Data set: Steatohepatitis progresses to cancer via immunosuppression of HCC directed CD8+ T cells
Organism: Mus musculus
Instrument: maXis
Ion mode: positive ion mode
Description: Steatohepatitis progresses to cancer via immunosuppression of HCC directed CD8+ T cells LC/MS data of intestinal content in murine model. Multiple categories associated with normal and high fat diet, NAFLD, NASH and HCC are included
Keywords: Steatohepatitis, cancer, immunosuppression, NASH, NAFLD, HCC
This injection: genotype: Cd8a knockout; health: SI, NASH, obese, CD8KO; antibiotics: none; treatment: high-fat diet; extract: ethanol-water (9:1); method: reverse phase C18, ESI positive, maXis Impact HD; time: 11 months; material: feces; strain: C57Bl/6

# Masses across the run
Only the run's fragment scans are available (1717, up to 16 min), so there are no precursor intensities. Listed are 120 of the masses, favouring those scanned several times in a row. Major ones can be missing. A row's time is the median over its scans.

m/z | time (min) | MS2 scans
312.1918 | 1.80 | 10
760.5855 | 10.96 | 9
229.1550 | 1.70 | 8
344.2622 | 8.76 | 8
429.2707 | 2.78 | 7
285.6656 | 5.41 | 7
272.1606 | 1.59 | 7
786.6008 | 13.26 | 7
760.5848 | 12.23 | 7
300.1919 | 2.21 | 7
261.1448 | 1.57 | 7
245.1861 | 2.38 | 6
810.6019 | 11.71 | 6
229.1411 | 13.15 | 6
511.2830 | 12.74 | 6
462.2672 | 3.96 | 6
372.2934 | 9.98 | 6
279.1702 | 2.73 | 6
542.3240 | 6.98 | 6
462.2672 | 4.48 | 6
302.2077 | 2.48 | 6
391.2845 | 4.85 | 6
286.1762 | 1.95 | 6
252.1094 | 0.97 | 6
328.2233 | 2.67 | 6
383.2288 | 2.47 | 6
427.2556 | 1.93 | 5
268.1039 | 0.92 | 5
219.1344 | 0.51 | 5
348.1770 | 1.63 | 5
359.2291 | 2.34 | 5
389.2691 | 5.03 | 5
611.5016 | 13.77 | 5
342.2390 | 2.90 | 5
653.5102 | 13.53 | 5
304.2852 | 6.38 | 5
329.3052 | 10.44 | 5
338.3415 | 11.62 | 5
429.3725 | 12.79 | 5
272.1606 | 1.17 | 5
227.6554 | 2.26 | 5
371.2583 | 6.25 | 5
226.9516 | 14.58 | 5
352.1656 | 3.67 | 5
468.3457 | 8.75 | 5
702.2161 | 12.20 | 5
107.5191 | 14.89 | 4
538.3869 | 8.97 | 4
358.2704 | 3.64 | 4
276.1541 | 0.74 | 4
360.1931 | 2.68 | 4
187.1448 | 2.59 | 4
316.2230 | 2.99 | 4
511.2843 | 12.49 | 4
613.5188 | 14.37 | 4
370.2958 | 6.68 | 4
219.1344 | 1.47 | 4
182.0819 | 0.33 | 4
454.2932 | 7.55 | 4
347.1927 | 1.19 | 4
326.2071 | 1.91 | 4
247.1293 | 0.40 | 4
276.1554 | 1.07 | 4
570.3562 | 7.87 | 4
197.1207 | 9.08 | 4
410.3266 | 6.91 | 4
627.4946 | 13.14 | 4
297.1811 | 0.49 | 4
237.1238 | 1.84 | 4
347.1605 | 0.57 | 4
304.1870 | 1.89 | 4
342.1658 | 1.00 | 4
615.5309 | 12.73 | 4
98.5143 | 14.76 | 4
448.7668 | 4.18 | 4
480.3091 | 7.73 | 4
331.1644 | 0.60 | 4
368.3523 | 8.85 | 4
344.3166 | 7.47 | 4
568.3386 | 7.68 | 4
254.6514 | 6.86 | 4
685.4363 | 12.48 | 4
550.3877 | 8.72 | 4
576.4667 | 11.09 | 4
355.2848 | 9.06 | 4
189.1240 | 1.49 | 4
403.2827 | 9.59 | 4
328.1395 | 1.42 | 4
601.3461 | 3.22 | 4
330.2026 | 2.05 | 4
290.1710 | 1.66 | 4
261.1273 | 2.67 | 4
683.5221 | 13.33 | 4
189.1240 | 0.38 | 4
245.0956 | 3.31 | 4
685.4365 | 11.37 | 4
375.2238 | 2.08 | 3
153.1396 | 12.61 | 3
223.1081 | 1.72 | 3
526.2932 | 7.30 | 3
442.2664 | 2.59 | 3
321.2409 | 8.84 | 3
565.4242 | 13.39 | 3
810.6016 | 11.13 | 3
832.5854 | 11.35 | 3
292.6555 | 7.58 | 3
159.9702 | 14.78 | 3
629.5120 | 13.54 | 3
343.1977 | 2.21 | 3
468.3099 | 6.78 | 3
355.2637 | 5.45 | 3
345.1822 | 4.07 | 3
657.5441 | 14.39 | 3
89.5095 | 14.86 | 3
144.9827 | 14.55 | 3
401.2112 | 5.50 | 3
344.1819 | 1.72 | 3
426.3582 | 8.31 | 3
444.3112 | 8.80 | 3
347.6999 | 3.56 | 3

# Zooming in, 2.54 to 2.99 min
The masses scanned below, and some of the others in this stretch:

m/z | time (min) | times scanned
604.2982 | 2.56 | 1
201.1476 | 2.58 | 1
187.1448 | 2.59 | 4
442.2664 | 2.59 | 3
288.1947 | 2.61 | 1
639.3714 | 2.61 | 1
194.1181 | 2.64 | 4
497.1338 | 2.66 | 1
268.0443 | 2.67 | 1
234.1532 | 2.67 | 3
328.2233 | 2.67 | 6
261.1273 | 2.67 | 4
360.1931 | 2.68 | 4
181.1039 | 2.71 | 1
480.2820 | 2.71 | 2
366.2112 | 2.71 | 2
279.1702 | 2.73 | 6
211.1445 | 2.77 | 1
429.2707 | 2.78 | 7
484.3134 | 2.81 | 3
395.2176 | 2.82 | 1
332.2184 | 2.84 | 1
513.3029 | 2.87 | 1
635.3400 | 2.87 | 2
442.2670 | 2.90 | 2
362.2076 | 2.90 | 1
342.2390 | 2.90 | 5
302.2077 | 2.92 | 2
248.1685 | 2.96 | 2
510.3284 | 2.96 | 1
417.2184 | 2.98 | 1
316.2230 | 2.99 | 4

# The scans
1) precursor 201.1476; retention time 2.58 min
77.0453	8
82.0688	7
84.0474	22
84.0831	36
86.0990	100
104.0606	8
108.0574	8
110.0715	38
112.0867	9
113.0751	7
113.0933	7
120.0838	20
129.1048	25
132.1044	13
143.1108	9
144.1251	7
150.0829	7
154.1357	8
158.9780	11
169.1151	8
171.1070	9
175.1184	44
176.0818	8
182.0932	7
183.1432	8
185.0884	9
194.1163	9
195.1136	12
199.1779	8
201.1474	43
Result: Fragments with one fitting formula: 144.1251 C5H14N5+, 112.0867 C5H10N3+, 110.0715 C5H8N3+. Often a marker: 110.0715 (histidine immonium); isomers are possible. Formula: undetermined. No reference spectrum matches.

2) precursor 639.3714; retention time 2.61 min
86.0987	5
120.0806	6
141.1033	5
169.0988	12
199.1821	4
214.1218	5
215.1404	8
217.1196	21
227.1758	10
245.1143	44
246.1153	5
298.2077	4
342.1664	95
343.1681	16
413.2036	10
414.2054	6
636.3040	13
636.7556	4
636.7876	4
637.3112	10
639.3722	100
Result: C30H51N6O9+; most likely C30H50N6O9 as [M+H]+. No structure assigned. Class: Polypeptides.
Peak assignments:
  120.0806 = C8H10N+
  141.1033 = C7H13N2O+
  169.0988 = C8H13N2O2+
  199.1821 = C11H23N2O+
  215.1404 = C10H19N2O3+
  227.1758 = C12H23N2O2+
  245.1143 = C10H17N2O5+
  413.2036 = C18H29N4O7+
  639.3722 = C30H51N6O9+ (precursor)

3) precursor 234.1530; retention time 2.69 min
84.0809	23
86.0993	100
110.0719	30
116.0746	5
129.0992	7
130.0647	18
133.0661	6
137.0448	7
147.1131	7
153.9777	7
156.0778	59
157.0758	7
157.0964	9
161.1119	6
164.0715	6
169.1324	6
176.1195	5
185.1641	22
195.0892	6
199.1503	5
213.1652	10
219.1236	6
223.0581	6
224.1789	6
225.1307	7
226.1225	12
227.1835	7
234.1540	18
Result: Fragments with one fitting formula: 84.0809 C5H10N+. Often a marker: 84.0809 (lysine or pipecolate immonium); isomers are possible. Formula: undetermined. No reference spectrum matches.

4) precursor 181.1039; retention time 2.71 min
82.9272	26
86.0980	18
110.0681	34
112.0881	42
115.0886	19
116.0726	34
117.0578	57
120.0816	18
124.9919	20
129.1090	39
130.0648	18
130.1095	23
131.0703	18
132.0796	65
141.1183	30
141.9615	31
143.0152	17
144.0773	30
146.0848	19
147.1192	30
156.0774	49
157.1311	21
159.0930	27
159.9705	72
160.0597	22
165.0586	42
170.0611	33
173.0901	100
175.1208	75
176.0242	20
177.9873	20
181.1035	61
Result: Formula: undetermined. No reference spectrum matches.

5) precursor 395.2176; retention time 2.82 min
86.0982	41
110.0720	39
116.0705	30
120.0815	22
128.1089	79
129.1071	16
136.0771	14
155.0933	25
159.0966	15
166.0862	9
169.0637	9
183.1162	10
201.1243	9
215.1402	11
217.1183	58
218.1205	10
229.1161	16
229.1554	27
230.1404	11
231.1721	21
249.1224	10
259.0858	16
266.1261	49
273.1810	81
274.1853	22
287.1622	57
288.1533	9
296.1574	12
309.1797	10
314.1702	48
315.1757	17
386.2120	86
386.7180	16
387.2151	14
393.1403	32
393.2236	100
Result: Fragments with one fitting formula: 155.0933 C6H11N4O+, 120.0815 C8H10N+, 116.0705 C5H10NO2+. Often a marker: 120.0815 (phenylalanine immonium); isomers are possible. Formula: undetermined. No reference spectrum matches.

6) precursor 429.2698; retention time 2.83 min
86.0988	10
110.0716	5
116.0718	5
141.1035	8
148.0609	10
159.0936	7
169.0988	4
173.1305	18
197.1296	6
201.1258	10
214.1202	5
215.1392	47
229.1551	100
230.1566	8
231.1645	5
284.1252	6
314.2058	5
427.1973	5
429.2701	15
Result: C20H37N4O6+; most likely C20H36N4O6 as [M+H]+. No structure assigned.
Peak assignments:
  110.0716 = C5H8N3+
  116.0718 = C5H10NO2+
  141.1035 = C7H13N2O+
  148.0609 = C5H10NO4+
  169.0988 = C8H13N2O2+
  197.1296 = C10H17N2O2+
  214.1202 = C9H16N3O3+
  215.1392 = C10H19N2O3+
  229.1551 = C11H21N2O3+
  284.1252 = C12H18N3O5+
  429.2701 = C20H37N4O6+ (precursor)

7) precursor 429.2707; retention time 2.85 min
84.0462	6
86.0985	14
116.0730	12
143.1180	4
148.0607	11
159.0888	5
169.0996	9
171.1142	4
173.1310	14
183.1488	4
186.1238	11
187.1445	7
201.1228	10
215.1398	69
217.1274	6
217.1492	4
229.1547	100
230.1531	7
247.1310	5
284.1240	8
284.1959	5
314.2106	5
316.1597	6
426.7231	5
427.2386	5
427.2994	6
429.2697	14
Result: The ion is C20H37N4O6+.
Peak assignments:
  143.1180 = C7H15N2O+
  148.0607 = C5H10NO4+
  159.0888 = C5H11N4O2+
  171.1142 = C8H15N2O2+
  186.1238 = C8H16N3O2+
  187.1445 = C9H19N2O2+
  215.1398 = C10H19N2O3+
  229.1547 = C11H21N2O3+
  247.1310 = C10H19N2O5+
  429.2697 = C20H37N4O6+ (precursor)

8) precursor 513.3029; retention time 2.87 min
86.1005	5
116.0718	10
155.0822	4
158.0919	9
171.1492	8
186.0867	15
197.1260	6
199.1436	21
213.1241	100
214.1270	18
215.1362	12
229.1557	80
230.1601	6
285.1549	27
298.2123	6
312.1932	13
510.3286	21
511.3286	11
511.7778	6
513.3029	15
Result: Tentative composition C23H41N6O7+. A better scan would help confirm this.
Peak assignments:
  116.0718 = C5H10NO2+
  155.0822 = C7H11N2O2+
  171.1492 = C9H19N2O+
  197.1260 = C5H17N4O4+
  213.1241 = C10H17N2O3+
  229.1557 = C11H21N2O3+
  312.1932 = C15H26N3O4+
  513.3029 = C23H41N6O7+ (precursor)

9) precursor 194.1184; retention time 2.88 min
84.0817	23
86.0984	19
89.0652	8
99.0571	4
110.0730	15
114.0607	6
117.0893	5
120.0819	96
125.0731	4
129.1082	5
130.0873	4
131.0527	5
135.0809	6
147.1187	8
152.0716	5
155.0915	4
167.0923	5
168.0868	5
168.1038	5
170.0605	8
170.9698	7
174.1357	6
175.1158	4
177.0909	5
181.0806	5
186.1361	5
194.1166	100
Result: Fragments with one fitting formula: 152.0716 C8H10NO2+, 135.0809 C9H11O+, 120.0819 C8H10N+, 84.0817 C5H10N+. Often a marker: 120.0819 (phenylalanine immonium), 84.0817 (lysine or pipecolate immonium); isomers are possible. Ranked ion formulas (unconfirmed): C11H16NO2+ 0.36. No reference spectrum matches.

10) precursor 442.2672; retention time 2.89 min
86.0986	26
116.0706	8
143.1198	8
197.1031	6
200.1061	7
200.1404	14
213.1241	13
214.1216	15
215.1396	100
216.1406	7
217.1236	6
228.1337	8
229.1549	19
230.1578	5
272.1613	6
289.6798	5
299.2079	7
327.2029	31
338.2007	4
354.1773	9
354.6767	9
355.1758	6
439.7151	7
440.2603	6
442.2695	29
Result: C20H36N5O6+; most likely C20H35N5O6 as [M+H]+. No structure assigned.
Peak assignments:
  116.0706 = C5H10NO2+
  197.1031 = C7H17O6+
  200.1404 = C9H18N3O2+
  213.1241 = C10H17N2O3+
  215.1396 = C10H19N2O3+
  217.1236 = C14H17O2+
  229.1549 = C11H21N2O3+
  272.1613 = C12H22N3O4+
  299.2079 = C14H27N4O3+
  327.2029 = C15H27N4O4+
  338.2007 = C19H24N5O+
  354.1773 = C15H24N5O5+ (loss of C5H12O)
  442.2695 = C20H36N5O6+ (precursor)

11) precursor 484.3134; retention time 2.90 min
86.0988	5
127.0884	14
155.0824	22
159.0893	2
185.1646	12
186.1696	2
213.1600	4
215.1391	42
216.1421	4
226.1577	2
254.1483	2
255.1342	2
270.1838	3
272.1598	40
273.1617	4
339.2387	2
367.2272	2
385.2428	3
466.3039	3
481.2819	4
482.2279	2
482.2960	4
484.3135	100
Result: C23H42N5O6+; most likely C23H41N5O6 as [M+H]+. No structure assigned. Class: Polypeptides.
Possible structures for C23H41N5O6 [M+H]+ (probability):
  CC(C)CC(NC(=O)C(N)C(C)C)C(=O)NCC(=O)N1CCCC1C(=O)NC(C(=O)O)C(C)C 21%
  CCC(C)C(NC(=O)C(N)C(C)C)C(=O)NCC(=O)N1CCCC1C(=O)NC(C(=O)O)C(C)C (in silico) 6%
  CCC(C)C(N)C(=O)NC(C(=O)NCC(=O)N1CCCC1C(=O)NC(C(=O)O)C(C)C)C(C)C (in silico) 3%
  something else 70%
Peak assignments:
  155.0824 = C7H11N2O2+
  213.1600 = C11H21N2O2+
  215.1391 = C10H19N2O3+
  255.1342 = C12H19N2O4+
  466.3039 = C23H40N5O5+ (loss of H2O)
  484.3135 = C23H42N5O6+ (precursor)

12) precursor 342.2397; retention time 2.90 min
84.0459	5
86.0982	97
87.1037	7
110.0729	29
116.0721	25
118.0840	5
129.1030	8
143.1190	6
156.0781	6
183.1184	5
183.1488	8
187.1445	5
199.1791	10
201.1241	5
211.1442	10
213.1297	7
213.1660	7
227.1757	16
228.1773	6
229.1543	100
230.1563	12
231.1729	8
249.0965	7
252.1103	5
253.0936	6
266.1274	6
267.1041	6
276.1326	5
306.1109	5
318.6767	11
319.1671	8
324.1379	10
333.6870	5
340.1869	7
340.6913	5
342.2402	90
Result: The ion is C17H32N3O4+. A better scan would help confirm this.

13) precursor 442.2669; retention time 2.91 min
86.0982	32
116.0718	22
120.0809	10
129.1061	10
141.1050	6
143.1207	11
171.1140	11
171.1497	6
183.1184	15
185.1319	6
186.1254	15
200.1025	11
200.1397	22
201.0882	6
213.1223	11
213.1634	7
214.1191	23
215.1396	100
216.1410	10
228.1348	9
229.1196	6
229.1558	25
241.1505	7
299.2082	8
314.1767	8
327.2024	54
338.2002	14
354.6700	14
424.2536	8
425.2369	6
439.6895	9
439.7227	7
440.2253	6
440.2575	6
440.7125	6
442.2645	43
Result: C20H36N5O6+; most likely C20H35N5O6 as [M+H]+. No structure assigned.
Peak assignments:
  116.0718 = C5H10NO2+
  120.0809 = C8H10N+
  171.1140 = C8H15N2O2+
  171.1497 = C9H19N2O+
  183.1184 = C14H15+
  186.1254 = C8H16N3O2+
  200.1397 = C9H18N3O2+
  201.0882 = C8H13N2O4+
  213.1223 = C8H15N5O2+•
  214.1191 = C9H16N3O3+
  215.1396 = C10H19N2O3+
  228.1348 = C10H18N3O3+
  229.1196 = C10H17N2O4+
  229.1558 = C11H21N2O3+
  299.2082 = C14H27N4O3+
  338.2002 = C19H24N5O+
  442.2645 = C20H36N5O6+ (precursor)

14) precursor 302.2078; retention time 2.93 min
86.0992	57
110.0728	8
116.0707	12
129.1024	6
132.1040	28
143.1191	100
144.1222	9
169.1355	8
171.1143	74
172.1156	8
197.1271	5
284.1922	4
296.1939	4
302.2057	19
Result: C14H28N3O4+; most likely C14H27N3O4 as [M+H]+. No structure assigned. A better scan would help confirm this.
Possible structures for C14H27N3O4 [M+H]+ (probability):
  Gly-Leu-Ile, CCC(C)C(NC(=O)C(CC(C)C)NC(=O)CN)C(=O)O 6%
  Gly-Leu-Leu, CC(C)CC(NC(=O)C(CC(C)C)NC(=O)CN)C(=O)O 5%
  CC(C)CC(N)C(=O)NCC(=O)NC(CC(C)C)C(=O)O 4%
  Gly-Ile-Leu, CCC(C)C(NC(=O)CN)C(=O)NC(CC(C)C)C(=O)O 4%
  Gly-Ile-Ile, CCC(C)C(NC(=O)C(NC(=O)CN)C(C)CC)C(=O)O 4%
  something else 77%
Peak assignments:
  116.0707 = C5H10NO2+
  129.1024 = C6H13N2O+
  143.1191 = C7H15N2O+
  171.1143 = C8H15N2O2+
  302.2057 = C14H28N3O4+ (precursor)

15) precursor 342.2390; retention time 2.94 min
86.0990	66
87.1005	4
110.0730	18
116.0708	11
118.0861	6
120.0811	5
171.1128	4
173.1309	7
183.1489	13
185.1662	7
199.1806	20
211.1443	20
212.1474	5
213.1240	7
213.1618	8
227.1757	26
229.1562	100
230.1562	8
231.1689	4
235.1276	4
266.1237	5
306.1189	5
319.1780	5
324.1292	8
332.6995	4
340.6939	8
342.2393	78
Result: Likely diprotin A, CCC(C)C(N)C(=O)N1CCCC1C(=O)NC(C(=O)O)C(C)CC or a close isomer (C17H31N3O4, [M+H]+). Class: Carboxylic acids and derivatives.
Possible structures for C17H31N3O4 [M+H]+ (probability):
  diprotin A, CCC(C)C(N)C(=O)N1CCCC1C(=O)NC(C(=O)O)C(C)CC 31%
  Leu-Pro-Ile, CCC(C)C(NC(=O)C1CCCN1C(=O)C(N)CC(C)C)C(=O)O 6%
  Ile-Pro-Leu, CCC(C)C(N)C(=O)N1CCCC1C(=O)NC(CC(C)C)C(=O)O 4%
  Leu-Pro-Leu, CC(C)CC(N)C(=O)N1CCCC1C(=O)NC(CC(C)C)C(=O)O 3%
  something else 56%
Peak assignments:
  116.0708 = C5H10NO2+
  118.0861 = C5H12NO2+
  120.0811 = C8H10N+
  171.1128 = C8H15N2O2+
  185.1662 = C10H21N2O+
  199.1806 = C11H23N2O+
  211.1443 = C11H19N2O2+
  213.1240 = C10H17N2O3+
  213.1618 = C11H21N2O2+
  227.1757 = C12H23N2O2+
  229.1562 = C11H21N2O3+
  342.2393 = C17H32N3O4+ (precursor)

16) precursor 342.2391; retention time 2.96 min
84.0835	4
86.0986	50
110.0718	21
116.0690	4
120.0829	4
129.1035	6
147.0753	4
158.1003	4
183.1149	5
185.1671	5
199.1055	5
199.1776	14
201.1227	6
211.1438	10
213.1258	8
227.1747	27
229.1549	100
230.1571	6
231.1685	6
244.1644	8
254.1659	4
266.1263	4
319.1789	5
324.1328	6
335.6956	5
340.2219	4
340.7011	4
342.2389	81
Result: C17H32N3O4+; most likely C17H31N3O4 as [M+H]+. No structure assigned. A better scan would help confirm this.
Peak assignments:
  110.0718 = C5H8N3+
  129.1035 = C6H13N2O+
  229.1549 = C11H21N2O3+
  254.1659 = C16H20N3+
  342.2389 = C17H32N3O4+ (precursor)

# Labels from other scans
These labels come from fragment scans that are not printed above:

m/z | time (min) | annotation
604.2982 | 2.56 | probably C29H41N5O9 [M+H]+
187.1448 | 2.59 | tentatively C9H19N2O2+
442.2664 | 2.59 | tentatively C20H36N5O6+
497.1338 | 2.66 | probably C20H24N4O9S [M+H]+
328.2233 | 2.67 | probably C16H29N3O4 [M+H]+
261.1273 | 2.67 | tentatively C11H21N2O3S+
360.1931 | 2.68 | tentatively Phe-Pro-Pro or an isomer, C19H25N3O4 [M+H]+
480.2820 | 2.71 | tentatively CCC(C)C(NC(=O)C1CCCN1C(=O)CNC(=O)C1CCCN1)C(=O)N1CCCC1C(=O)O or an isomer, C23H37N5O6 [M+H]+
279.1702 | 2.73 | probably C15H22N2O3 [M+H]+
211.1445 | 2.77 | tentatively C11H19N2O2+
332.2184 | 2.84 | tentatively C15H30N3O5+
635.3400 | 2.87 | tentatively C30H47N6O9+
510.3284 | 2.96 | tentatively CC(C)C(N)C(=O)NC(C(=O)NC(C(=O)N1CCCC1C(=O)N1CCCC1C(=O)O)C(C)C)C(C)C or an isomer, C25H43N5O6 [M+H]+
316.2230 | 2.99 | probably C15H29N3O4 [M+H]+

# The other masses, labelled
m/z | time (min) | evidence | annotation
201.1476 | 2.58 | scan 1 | unknown
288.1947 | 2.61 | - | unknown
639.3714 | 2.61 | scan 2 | probably C30H50N6O9 [M+H]+
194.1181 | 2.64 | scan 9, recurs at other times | unknown (perhaps background, or a peak's tail)
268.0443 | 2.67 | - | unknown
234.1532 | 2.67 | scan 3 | unknown
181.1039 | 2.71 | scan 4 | unknown
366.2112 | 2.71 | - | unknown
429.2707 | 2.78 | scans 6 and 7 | probably C20H36N4O6 [M+H]+
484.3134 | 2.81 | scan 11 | probably C23H41N5O6 [M+H]+
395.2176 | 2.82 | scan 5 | unknown
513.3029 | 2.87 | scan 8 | tentatively C23H41N6O7+
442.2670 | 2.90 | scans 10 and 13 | probably C20H35N5O6 [M+H]+
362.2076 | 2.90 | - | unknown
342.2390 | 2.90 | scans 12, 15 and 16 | likely diprotin A or an isomer, C17H31N3O4 [M+H]+
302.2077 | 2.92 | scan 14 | probably C14H27N3O4 [M+H]+
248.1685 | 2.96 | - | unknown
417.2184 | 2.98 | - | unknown